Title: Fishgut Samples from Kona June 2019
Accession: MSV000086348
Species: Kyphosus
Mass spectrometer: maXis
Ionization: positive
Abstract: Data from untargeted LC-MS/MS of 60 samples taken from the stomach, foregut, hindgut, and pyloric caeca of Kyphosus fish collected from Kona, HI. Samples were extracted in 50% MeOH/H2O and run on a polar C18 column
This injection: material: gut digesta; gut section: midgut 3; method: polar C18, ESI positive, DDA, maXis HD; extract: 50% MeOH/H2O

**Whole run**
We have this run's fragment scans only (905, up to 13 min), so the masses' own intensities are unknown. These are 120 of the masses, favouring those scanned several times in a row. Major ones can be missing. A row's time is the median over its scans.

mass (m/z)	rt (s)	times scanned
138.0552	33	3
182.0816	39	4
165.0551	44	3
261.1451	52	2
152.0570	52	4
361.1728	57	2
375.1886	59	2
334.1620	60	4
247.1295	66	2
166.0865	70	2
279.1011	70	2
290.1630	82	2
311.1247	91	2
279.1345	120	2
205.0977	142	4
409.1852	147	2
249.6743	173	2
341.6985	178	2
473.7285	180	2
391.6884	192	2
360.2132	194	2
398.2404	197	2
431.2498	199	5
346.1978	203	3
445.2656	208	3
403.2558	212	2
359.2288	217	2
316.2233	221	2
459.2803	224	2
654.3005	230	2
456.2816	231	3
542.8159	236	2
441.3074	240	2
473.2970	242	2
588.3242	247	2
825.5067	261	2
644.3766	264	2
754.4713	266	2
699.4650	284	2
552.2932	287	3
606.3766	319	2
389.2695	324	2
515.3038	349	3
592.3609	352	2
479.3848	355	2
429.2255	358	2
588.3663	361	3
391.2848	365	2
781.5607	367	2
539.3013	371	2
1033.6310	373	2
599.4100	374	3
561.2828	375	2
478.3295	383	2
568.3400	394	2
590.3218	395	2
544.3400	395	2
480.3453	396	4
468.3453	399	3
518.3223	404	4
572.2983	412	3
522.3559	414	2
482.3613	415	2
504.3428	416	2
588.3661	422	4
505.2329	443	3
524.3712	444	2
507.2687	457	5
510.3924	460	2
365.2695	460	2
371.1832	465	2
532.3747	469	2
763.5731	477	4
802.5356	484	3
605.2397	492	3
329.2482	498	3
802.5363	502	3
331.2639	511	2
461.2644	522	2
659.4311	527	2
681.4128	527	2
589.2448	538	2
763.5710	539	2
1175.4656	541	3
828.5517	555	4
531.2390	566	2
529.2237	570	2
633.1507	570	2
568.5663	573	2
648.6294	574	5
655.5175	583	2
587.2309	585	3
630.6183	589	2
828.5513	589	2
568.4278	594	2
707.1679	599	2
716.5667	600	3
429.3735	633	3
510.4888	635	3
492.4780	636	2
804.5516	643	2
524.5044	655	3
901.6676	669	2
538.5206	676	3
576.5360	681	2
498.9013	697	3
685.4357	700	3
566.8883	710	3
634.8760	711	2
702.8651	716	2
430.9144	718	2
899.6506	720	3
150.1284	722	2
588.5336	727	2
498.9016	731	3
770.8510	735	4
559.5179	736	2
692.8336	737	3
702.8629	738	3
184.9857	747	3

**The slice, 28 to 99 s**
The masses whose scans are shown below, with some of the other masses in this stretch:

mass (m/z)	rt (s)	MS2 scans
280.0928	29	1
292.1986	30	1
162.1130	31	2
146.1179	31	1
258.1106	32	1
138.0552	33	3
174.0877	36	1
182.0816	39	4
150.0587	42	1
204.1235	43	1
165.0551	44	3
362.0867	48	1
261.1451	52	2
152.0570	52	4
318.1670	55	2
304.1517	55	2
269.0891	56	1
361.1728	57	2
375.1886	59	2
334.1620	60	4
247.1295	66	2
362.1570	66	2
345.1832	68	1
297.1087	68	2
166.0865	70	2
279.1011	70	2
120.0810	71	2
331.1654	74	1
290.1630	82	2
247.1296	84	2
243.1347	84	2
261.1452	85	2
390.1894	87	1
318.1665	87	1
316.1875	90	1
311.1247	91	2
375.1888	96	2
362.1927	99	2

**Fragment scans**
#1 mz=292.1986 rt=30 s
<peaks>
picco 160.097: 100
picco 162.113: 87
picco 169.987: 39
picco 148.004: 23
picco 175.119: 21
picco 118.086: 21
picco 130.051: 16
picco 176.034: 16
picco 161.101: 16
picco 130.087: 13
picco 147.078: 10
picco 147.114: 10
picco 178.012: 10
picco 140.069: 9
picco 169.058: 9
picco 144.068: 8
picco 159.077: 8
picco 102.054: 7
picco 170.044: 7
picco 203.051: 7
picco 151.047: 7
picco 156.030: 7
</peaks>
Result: By mass alone: 159.077 C6H11N2O3+, 130.087 C6H12NO2+, 118.086 C5H12NO2+.

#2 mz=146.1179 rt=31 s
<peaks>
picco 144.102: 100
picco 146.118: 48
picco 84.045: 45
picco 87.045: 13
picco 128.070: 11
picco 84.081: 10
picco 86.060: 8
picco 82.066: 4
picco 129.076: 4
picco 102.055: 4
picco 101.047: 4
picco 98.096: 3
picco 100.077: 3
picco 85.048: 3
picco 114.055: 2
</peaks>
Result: Ion formula C7H16NO2+; adduct and structure open.

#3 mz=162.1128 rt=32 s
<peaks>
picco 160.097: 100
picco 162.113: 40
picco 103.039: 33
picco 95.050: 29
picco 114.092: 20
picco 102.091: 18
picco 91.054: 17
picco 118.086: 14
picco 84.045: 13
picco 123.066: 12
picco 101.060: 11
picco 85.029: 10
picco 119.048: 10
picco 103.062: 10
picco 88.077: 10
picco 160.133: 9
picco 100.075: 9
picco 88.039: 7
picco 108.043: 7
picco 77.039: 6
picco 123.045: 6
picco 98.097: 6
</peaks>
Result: Ion formula C7H16NO3+; adduct and structure open. Confidence 1.00.
Fragment ions: 77.039 = C6H5+ | 84.045 = C4H6NO+ | 85.029 = C4H5O2+ | 88.039 = C3H6NO2+ (C4H10O lost) | 91.054 = C7H7+ | 95.050 = C6H7O+ | 98.097 = C6H12N+ (CH2O2 + H2O lost) | 100.075 = C5H10NO+ (C2H6O2 lost) | 101.060 = C5H9O2+ (C2H7NO lost) | 102.091 = C5H12NO+ (C2H4O2 lost) | 103.039 = C4H7O3+ (C3H9N lost) | 114.092 = C6H12NO+ (CH4O2 lost) | 118.086 = C5H12NO2+ (C2H4O lost) | 162.113 = precursor

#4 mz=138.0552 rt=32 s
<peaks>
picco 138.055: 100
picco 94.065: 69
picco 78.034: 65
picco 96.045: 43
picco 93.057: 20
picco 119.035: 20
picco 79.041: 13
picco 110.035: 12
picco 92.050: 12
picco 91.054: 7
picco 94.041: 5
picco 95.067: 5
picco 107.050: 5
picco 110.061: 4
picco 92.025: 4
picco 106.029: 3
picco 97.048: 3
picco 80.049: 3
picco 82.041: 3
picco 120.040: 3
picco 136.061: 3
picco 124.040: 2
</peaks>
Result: Level 3: C7H7NO2 | [M+H]+ | Homarine or isomer | C[n+]1ccccc1C(=O)[O-]. (Organoheterocyclic compounds / Pyridines and derivatives).
Fragment ions: 78.034 = C5H4N+ (C2H4O2 lost) | 80.049 = C5H6N+ (C2H2O2 lost) | 92.050 = C6H6N+ (CH2O2 lost) | 93.057 = C6H7N+• | 94.065 = C6H8N+ (CO2 lost) | 138.055 = precursor

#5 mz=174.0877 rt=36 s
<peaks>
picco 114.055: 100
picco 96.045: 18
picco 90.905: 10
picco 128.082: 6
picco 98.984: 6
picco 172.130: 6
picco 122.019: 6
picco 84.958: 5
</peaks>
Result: Ion formula C6H12N3O3+; adduct and structure open. Confidence 0.99.
Fragment ions: 96.045 = C5H6NO+ (CH6N2O2 lost) | 114.055 = C5H8NO2+ (CH4N2O lost) | 128.082 = C5H10N3O+ (CH2O2 lost)

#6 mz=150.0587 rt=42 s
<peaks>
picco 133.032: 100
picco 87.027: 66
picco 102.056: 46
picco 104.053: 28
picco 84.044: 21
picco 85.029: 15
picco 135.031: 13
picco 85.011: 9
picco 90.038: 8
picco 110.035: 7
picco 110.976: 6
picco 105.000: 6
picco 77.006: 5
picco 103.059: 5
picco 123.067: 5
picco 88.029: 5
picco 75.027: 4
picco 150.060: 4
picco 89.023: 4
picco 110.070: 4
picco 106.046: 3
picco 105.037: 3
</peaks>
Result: Tentatively Methionine, CSCCC(N)C(=O)O (C5H11NO2S, [M+H]+). Confidence 0.62. Class: Carboxylic acids and derivatives.
Fragment ions: 75.027 = C3H7S+ (C2H5NO2 lost) | 77.006 = C2H5OS+ (C3H7NO lost) | 84.044 = C4H6NO+ | 85.011 = C4H5S+ | 85.029 = C4H5O2+ | 87.027 = C4H7S+ (CH5NO2 lost) | 90.038 = C3H8NS+ (C2H4O2 lost) | 102.056 = C4H8NO2+ (CH4S lost) | 104.053 = C4H10NS+ (CH2O2 lost) | 105.000 = C3H5O2S+ (C2H7N lost) | 133.032 = C5H9O2S+ (NH3 lost) | 150.060 = precursor
Ranked candidates for C5H11NO2S [M+H]+: Methionine, CSCCC(N)C(=O)O 62% | not listed 38%

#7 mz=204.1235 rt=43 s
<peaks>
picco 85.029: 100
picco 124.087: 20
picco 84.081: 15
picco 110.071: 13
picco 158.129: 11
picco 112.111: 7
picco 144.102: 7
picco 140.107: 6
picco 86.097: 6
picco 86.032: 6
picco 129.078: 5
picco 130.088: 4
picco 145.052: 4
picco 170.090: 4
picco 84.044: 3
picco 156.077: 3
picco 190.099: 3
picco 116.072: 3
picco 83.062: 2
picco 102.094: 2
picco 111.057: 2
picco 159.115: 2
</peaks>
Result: Tentative composition C9H18NO4+. This spectrum alone may not be enough to confirm it. Confidence 0.79.
Fragment ions: 84.081 = C5H10N+ | 85.029 = C4H5O2+ | 86.097 = C5H12N+ | 140.107 = C8H14NO+ (CH2O2 + H2O lost) | 144.102 = C7H14NO2+ (C2H4O2 lost)

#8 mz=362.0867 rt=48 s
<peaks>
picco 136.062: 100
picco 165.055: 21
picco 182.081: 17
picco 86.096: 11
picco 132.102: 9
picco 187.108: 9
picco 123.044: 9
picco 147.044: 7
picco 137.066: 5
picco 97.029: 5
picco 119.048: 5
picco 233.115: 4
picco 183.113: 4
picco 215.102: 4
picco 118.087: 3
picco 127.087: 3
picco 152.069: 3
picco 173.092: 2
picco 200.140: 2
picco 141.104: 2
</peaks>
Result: Likely formula C11H16N5O7P ([M+H]+, ion C11H17N5O7P+). Confidence 0.78.
Fragment ions: 86.096 = C5H12N+ | 97.029 = C5H5O2+ | 132.102 = C6H14NO2+ | 136.062 = C5H6N5+ | 187.108 = C8H15N2O3+
Ranked candidates for C11H16N5O7P [M+H]+: COP(=O)(O)OCC1OC(n2cnc3c(N)ncnc32)C(O)C1O 29% | 2'-O-methyladenosine 5'-monophosphate, COC1C(O)C(COP(=O)(O)O)OC1n1cnc2c(N)ncnc21 8% | not listed 63%

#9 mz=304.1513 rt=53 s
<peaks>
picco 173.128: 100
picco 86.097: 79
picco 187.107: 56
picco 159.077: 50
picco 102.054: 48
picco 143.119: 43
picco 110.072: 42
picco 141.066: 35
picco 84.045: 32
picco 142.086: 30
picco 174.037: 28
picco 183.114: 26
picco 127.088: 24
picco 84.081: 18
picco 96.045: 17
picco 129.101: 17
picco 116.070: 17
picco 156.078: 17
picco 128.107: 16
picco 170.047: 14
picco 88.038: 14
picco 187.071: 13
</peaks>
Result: Likely formula C12H21N3O6 ([M+H]+, ion C12H22N3O6+). A better scan would help confirm this. Confidence 0.85.
Fragment ions: 84.045 = C4H6NO+ | 84.081 = C5H10N+ | 86.097 = C5H12N+ | 96.045 = C5H6NO+ | 102.054 = C4H8NO2+ | 110.072 = C5H8N3+ | 128.107 = C7H14NO+ | 141.066 = C6H9N2O2+ | 142.086 = C7H12NO2+ | 143.119 = C7H15N2O+ | 156.078 = C6H10N3O2+ | 159.077 = C6H11N2O3+ | 170.047 = C10H6N2O+• | 173.128 = C8H17N2O2+ | 183.114 = C9H15N2O2+ | 187.071 = C7H11N2O4+ | 187.107 = C8H15N2O3+
Ranked candidates for C12H21N3O6 [M+H]+: Gly-Glu-Val, CC(C)C(NC(=O)C(CCC(=O)O)NC(=O)CN)C(=O)O 41% | not listed 59%

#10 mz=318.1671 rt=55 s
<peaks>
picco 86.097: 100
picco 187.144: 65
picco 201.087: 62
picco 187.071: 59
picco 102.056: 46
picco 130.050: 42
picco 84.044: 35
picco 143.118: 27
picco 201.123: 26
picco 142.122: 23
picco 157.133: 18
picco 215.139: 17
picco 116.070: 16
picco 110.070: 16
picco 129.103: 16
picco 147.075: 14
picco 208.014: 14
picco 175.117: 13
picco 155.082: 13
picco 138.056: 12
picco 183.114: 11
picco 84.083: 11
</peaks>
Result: Likely formula C13H23N3O6 ([M+H]+, ion C13H24N3O6+). Confidence 0.97.
Fragment ions: 84.044 = C4H6NO+ | 86.097 = C5H12N+ | 102.056 = C4H8NO2+ | 116.070 = C5H10NO2+ | 129.103 = C6H13N2O+ | 130.050 = C5H8NO3+ | 138.056 = C7H8NO2+ | 142.122 = C8H16NO+ | 143.118 = C7H15N2O+ | 155.082 = C7H11N2O2+ | 183.114 = C9H15N2O2+ | 187.071 = C7H11N2O4+ | 187.144 = C9H19N2O2+ | 201.087 = C8H13N2O4+ | 201.123 = C9H17N2O3+ | 215.139 = C10H19N2O3+

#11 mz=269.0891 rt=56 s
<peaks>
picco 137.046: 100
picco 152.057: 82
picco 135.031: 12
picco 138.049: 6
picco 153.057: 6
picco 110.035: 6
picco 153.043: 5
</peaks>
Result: Likely Inosine, O=c1nc[nH]c2c1ncn2C1OC(CO)C(O)C1O (C10H12N4O5, [M+H]+). Confidence 0.80. Class: Purine nucleosides.
Fragment ions: 110.035 = C4H4N3O+ | 135.031 = C5H3N4O+ (*n1cnc2c(=O)nc[nH]c21) | 137.046 = C5H5N4O+ (*n1cnc2c(=O)nc[nH]c21)
Ranked candidates for C10H12N4O5 [M+H]+: Inosine, O=c1nc[nH]c2c1ncn2C1OC(CO)C(O)C1O 80% | Allopurinol riboside, OCC1OC(n2ncc3c(O)ncnc32)C(O)C1O 4% | not listed 16%

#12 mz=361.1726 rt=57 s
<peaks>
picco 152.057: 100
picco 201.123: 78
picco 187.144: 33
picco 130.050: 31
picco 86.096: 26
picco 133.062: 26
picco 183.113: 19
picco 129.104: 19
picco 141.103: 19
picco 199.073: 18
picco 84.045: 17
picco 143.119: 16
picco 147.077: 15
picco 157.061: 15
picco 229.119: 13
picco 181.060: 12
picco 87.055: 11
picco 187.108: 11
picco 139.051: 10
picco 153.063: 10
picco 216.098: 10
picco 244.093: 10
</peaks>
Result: Likely formula C14H24N4O7 ([M+H]+, ion C14H25N4O7+). Confidence 0.89.
Fragment ions: 84.045 = C4H6NO+ | 86.096 = C5H12N+ | 87.055 = C3H7N2O+ | 130.050 = C5H8NO3+ | 133.062 = C4H9N2O3+ | 139.051 = C6H7N2O2+ | 141.103 = C7H13N2O+ | 143.119 = C7H15N2O+ | 147.077 = C5H11N2O3+ | 157.061 = C6H9N2O3+ | 181.060 = C8H9N2O3+ | 183.113 = C9H15N2O2+ | 187.108 = C8H15N2O3+ | 187.144 = C9H19N2O2+ | 201.123 = C9H17N2O3+ | 216.098 = C8H14N3O4+ | 229.119 = C10H17N2O4+ | 244.093 = C9H14N3O5+

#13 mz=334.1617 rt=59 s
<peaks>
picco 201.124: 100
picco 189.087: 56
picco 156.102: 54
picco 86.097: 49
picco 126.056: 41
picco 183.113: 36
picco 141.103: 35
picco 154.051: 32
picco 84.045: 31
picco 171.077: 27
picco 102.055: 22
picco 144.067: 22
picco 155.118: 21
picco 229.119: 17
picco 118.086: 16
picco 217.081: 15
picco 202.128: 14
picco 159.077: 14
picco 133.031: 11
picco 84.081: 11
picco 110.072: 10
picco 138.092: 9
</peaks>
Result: Likely formula C13H23N3O7 ([M+H]+, ion C13H24N3O7+). Confidence 0.89.
Fragment ions: 84.045 = C4H6NO+ | 84.081 = C5H10N+ | 86.097 = C5H12N+ | 102.055 = C4H8NO2+ | 110.072 = C5H8N3+ | 118.086 = C5H12NO2+ | 126.056 = C6H8NO2+ | 138.092 = C8H12NO+ | 141.103 = C7H13N2O+ | 154.051 = C7H8NO3+ | 155.118 = C8H15N2O+ | 156.102 = C8H14NO2+ | 159.077 = C6H11N2O3+ | 171.077 = C7H11N2O3+ | 183.113 = C9H15N2O2+ | 189.087 = C7H13N2O4+ | 201.124 = C9H17N2O3+ | 217.081 = C8H13N2O5+ | 229.119 = C10H17N2O4+

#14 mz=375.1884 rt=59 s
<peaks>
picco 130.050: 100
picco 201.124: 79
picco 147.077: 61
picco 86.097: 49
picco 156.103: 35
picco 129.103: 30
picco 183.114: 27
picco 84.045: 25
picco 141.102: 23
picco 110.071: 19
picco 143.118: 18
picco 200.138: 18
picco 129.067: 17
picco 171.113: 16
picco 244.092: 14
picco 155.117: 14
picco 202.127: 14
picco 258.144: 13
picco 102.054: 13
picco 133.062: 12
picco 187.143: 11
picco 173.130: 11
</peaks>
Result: Likely formula C15H26N4O7 ([M+H]+, ion C15H27N4O7+). Confidence 0.87.
Fragment ions: 84.045 = C4H6NO+ | 86.097 = C5H12N+ | 110.071 = C5H8N3+ | 129.067 = C5H9N2O2+ | 129.103 = C6H13N2O+ | 130.050 = C5H8NO3+ | 133.062 = C4H9N2O3+ | 141.102 = C7H13N2O+ | 143.118 = C7H15N2O+ | 147.077 = C5H11N2O3+ | 155.117 = C8H15N2O+ | 156.103 = C8H14NO2+ | 171.113 = C8H15N2O2+ | 183.114 = C9H15N2O2+ | 201.124 = C9H17N2O3+ | 244.092 = C9H14N3O5+

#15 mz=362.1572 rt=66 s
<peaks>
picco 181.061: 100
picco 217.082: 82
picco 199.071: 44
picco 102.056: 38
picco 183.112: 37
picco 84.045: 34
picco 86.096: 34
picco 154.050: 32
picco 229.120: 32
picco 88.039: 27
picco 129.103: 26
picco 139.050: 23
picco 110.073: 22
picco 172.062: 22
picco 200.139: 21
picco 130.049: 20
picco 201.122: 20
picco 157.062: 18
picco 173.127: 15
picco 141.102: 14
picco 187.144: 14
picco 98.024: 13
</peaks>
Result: Tentatively Asp-Glu-Val, CC(C)C(NC(=O)C(CCC(=O)O)NC(=O)C(N)CC(=O)O)C(=O)O or a related isomer (C14H23N3O8, [M+H]+). Confidence 0.62.
Fragment ions: 84.045 = C4H6NO+ | 86.096 = C5H12N+ | 88.039 = C3H6NO2+ | 98.024 = C4H4NO2+ | 102.056 = C4H8NO2+ | 129.103 = C6H13N2O+ | 139.050 = C6H7N2O2+ | 141.102 = C7H13N2O+ | 154.050 = C7H8NO3+ | 157.062 = C6H9N2O3+ | 172.062 = C7H10NO4+ | 181.061 = C8H9N2O3+ | 183.112 = C9H15N2O2+ | 187.144 = C9H19N2O2+ | 199.071 = C8H11N2O4+ | 200.139 = C9H18N3O2+ | 217.082 = C8H13N2O5+ | 229.120 = C10H17N2O4+

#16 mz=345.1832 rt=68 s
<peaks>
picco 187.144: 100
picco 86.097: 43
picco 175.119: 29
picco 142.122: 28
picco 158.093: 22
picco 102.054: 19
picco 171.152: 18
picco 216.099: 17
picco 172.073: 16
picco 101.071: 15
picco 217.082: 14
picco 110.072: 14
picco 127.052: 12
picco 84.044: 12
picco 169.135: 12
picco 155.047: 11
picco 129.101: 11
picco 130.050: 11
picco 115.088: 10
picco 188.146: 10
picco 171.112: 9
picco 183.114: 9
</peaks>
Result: By mass alone: 169.135 C9H17N2O+, 130.050 C5H8NO3+, 102.054 C4H8NO2+, 101.071 C4H9N2O+, 86.097 C5H12N+, 84.044 C4H6NO+. Commonly read as 86.097 (leucine or isoleucine immonium), though other structures fit.

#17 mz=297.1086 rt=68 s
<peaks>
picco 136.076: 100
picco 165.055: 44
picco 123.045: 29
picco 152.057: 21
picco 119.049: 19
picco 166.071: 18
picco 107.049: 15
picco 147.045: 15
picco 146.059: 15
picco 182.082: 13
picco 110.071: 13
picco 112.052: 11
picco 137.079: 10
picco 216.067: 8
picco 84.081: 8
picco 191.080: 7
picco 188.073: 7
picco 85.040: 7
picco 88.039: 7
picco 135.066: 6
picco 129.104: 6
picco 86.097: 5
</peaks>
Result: Tentatively Aspartyltyrosine, NC(CC(=O)O)C(=O)NC(Cc1ccc(O)cc1)C(=O)O or a related isomer (C13H16N2O6, [M+H]+). Confidence 0.68. Class: Carboxylic acids and derivatives.
Fragment ions: 84.081 = C5H10N+ | 85.040 = C3H5N2O+ | 86.097 = C5H12N+ | 88.039 = C3H6NO2+ | 107.049 = C7H7O+ | 119.049 = C8H7O+ | 123.045 = C7H7O2+ | 135.066 = C5H11O4+ | 136.076 = C8H10NO+ | 147.045 = C9H7O2+ | 152.057 = C7H8N2O2+• | 165.055 = C9H9O3+ | 166.071 = C5H12NO5+ | 182.082 = C9H12NO3+ | 216.067 = C12H10NO3+

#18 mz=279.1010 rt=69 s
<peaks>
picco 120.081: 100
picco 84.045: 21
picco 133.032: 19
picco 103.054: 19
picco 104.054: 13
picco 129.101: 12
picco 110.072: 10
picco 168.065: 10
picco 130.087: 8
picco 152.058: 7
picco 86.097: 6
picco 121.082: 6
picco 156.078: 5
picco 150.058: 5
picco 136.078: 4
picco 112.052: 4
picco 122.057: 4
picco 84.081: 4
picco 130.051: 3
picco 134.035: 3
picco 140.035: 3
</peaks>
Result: Tentatively gamma-Glutamylmethionine, CSCCC(NC(=O)CCC(N)C(=O)O)C(=O)O (C10H18N2O5S, [M+H]+). Confidence 0.53. Class: Carboxylic acids and derivatives.
Fragment ions: 84.045 = C4H6NO+ | 86.097 = C5H12N+ | 103.054 = C8H7+ | 120.081 = C8H10N+ | 130.087 = C6H12NO2+ | 133.032 = C5H9O2S+ | 150.058 = C5H12NO2S+
Ranked candidates for C10H18N2O5S [M+H]+: gamma-Glutamylmethionine, CSCCC(NC(=O)CCC(N)C(=O)O)C(=O)O 53% | not listed 47%

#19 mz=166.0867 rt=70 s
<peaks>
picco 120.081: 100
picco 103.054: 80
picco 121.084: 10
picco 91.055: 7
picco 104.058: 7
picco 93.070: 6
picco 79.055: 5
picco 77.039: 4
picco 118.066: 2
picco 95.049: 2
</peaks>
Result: Level 2: Phenylalanine | C9H11NO2 | [M+H]+ | NC(Cc1ccccc1)C(=O)O A positional isomer or stereoisomer could give the same spectrum. Compound class: Organic acids and derivatives > Carboxylic acids and derivatives.
Fragment ions: 79.055 = C6H7+ (*c1ccccc1) | 91.055 = C7H7+ benzyl/tropylium | 93.070 = C7H9+ (*Cc1ccccc1) | 95.049 = C6H7O+ (C3H5NO lost) | 103.054 = C8H7+ (CH5NO2 lost) | 118.066 = C8H8N+ (CH4O2 lost) | 120.081 = C8H10N+ phenylalanine immonium

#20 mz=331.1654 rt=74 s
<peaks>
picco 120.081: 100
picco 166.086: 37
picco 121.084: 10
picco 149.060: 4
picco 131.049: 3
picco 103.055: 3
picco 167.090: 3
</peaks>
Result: Comes out with scan 19, and together they fit one molecule, C9H11NO2, as [M+H]+ there and [2M+H]+ here. So this ion is probably C18H23N2O4+.
Fragment ions: 120.081 = C8H10N+ | 166.086 = C9H12NO2+

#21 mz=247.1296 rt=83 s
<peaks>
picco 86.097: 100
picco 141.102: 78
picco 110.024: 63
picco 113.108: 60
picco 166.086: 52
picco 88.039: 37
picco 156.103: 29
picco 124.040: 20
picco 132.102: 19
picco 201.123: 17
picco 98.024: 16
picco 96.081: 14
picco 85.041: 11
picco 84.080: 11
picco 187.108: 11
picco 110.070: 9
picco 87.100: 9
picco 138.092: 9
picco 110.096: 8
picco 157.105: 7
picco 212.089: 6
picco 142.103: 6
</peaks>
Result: [M+H]+ of C10H18N2O5. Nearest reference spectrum aspartylleucine, CC(C)CC(NC(=O)C(N)CC(=O)O)C(=O)O; the fit is partial, so an isomer is as likely. Class: Carboxylic acids and derivatives.
Fragment ions: 84.080 = C5H10N+ | 86.097 = C5H12N+ | 88.039 = C3H6NO2+ | 98.024 = C4H4NO2+ | 110.024 = C5H4NO2+ | 113.108 = C6H13N2+ | 124.040 = C6H6NO2+ | 132.102 = C6H14NO2+ | 141.102 = C7H13N2O+ | 156.103 = C8H14NO2+ (C2H5NO3 lost) | 166.086 = C9H12NO2+ | 187.108 = C8H15N2O3+ (C2H4O2 lost) | 201.123 = C9H17N2O3+ (CH2O2 lost)

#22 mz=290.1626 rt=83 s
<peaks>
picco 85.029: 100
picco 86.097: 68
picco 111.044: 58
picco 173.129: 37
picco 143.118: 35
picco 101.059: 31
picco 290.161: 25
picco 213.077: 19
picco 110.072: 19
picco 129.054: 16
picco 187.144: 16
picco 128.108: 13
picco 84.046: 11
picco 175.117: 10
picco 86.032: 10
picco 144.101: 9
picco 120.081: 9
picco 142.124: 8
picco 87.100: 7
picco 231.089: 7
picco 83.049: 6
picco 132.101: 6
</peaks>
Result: By mass alone: 143.118 C7H15N2O+, 142.124 C8H16NO+, 128.108 C7H14NO+, 120.081 C8H10N+, 86.097 C5H12N+, 85.029 C4H5O2+, 83.049 C5H7O+. Commonly read as 86.097 (leucine or isoleucine immonium), though other structures fit. Formula candidates: C14H20N5O2+, score 0.11.

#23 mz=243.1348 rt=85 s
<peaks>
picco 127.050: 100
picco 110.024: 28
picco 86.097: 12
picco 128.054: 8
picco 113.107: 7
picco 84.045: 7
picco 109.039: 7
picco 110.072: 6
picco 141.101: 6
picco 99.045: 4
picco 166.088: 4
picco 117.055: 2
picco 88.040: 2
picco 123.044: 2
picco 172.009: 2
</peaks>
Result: Likely formula C11H18N2O4 ([M+H]+, ion C11H19N2O4+). Confidence 0.93. Class: Diazines.
Fragment ions: 84.045 = C4H6NO+ | 86.097 = C5H12N+ | 99.045 = C5H7O2+ | 110.024 = C5H4NO2+ | 113.107 = C6H13N2+ | 127.050 = C5H7N2O2+

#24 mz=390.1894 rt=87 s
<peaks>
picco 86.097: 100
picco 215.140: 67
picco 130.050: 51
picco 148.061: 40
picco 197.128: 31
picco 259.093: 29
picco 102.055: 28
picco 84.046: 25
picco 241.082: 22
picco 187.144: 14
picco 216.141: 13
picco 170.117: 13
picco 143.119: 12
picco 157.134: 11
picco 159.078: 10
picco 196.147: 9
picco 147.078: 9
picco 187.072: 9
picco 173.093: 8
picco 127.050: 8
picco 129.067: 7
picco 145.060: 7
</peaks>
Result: Tentatively Glu-Leu-Glu, CC(C)CC(NC(=O)C(N)CCC(=O)O)C(=O)NC(CCC(=O)O)C(=O)O or a related isomer (C16H27N3O8, [M+H]+). Confidence 0.50. Class: Polypeptides.
Fragment ions: 86.097 = C5H12N+ | 102.055 = C4H8NO2+ | 127.050 = C5H7N2O2+ | 129.067 = C5H9N2O2+ | 130.050 = C5H8NO3+ | 143.119 = C7H15N2O+ | 145.060 = C5H9N2O3+ | 148.061 = C5H10NO4+ | 157.134 = C8H17N2O+ | 173.093 = C7H13N2O3+ | 187.072 = C7H11N2O4+ | 187.144 = C9H19N2O2+ | 197.128 = C10H17N2O2+ | 215.140 = C10H19N2O3+ | 241.082 = C10H13N2O5+ | 259.093 = C10H15N2O6+

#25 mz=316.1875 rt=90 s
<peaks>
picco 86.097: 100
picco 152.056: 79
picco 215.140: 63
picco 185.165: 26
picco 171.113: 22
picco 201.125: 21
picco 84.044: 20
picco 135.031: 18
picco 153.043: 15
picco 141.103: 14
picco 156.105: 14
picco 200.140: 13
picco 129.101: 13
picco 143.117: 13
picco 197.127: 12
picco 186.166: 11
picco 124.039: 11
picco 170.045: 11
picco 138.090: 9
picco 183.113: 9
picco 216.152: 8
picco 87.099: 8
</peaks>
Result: Tentative composition C14H26N3O5+. Another ion of the same compound would help confirm this. Confidence 0.84.
Fragment ions: 84.044 = C4H6NO+ | 86.097 = C5H12N+ | 124.039 = C6H6NO2+ | 135.031 = C7H5NO2+• | 141.103 = C7H13N2O+ | 143.117 = C7H15N2O+ | 152.056 = C4H10NO5+ | 153.043 = C7H7NO3+• | 170.045 = C7H8NO4+ | 171.113 = C8H15N2O2+ | 183.113 = C9H15N2O2+ | 185.165 = C10H21N2O+ | 200.140 = C9H18N3O2+ | 201.125 = C9H17N2O3+ | 215.140 = C10H19N2O3+

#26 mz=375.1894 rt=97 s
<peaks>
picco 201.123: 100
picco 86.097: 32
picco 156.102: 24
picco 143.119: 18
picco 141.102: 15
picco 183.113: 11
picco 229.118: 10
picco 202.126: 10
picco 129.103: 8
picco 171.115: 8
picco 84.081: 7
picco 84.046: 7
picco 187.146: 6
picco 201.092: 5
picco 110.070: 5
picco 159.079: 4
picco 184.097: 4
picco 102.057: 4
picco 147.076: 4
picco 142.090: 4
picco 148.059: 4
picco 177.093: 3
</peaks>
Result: Likely formula C15H26N4O7 ([M+H]+, ion C15H27N4O7+). Confidence 0.96. Class: Polypeptides.
Fragment ions: 84.081 = C5H10N+ | 86.097 = C5H12N+ | 129.103 = C6H13N2O+ | 141.102 = C7H13N2O+ | 156.102 = C8H14NO2+ | 183.113 = C9H15N2O2+ | 184.097 = C9H14NO3+ | 201.092 = C13H13O2+ | 201.123 = C9H17N2O3+ | 229.118 = C10H17N2O4+
Ranked candidates for C15H26N4O7 [M+H]+: Asp-Ile-Gln, CCC(C)C(NC(=O)C(N)CC(=O)O)C(=O)NC(CCC(N)=O)C(=O)O 7% | Asp-Leu-Gln, CC(C)CC(NC(=O)C(N)CC(=O)O)C(=O)NC(CCC(N)=O)C(=O)O 3% | not listed 90%

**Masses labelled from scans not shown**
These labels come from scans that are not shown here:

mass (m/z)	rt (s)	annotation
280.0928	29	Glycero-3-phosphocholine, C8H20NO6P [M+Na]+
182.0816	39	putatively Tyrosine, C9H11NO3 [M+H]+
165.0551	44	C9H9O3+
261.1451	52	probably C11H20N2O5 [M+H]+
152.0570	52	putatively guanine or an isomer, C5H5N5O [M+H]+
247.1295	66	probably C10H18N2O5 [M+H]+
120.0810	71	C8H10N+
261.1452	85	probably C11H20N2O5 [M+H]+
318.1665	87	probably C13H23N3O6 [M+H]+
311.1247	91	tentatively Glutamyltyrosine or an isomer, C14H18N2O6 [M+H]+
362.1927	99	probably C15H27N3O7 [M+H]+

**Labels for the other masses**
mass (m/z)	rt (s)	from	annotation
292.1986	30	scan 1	not assigned
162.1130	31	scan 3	C7H16NO3+
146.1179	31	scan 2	probably C7H16NO2+
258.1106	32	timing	probably [M+H]+ of the molecule that gives 280.0928 (Glycero-3-phosphocholine)
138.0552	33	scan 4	tentatively Homarine or an isomer, C7H7NO2 [M+H]+
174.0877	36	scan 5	C6H12N3O3+
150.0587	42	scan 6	tentatively Methionine, C5H11NO2S [M+H]+
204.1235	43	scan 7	tentatively C9H18NO4+
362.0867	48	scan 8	probably C11H16N5O7P [M+H]+
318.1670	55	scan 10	probably C13H23N3O6 [M+H]+
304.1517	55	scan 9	probably C12H21N3O6 [M+H]+
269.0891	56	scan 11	likely Inosine, C10H12N4O5 [M+H]+
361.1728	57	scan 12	probably C14H24N4O7 [M+H]+
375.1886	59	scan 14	probably C15H26N4O7 [M+H]+
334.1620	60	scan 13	probably C13H23N3O7 [M+H]+
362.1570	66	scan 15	tentatively Asp-Glu-Val or an isomer, C14H23N3O8 [M+H]+
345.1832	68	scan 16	not assigned
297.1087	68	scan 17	tentatively Aspartyltyrosine or an isomer, C13H16N2O6 [M+H]+
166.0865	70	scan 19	putatively Phenylalanine, C9H11NO2 [M+H]+
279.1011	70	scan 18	tentatively gamma-Glutamylmethionine, C10H18N2O5S [M+H]+
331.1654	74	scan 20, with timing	probably [2M+H]+ of the molecule that gives 166.0865 (putatively Phenylalanine)
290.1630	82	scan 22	not assigned
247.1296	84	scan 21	tentatively aspartylleucine or an isomer, C10H18N2O5 [M+H]+
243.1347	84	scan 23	probably C11H18N2O4 [M+H]+
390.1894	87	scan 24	tentatively Glu-Leu-Glu or an isomer, C16H27N3O8 [M+H]+
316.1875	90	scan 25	tentatively C14H26N3O5+
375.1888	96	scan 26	probably C15H26N4O7 [M+H]+

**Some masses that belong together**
- At 29 s, 2 masses probably come from one molecule, Glycero-3-phosphocholine (C8H20NO6P): 280.0928 [M+Na]+ and 258.1106 [M+H]+.
- At 70 s, 2 masses probably come from one molecule, putatively Phenylalanine (C9H11NO2): 166.0865 [M+H]+ and 331.1654 [2M+H]+.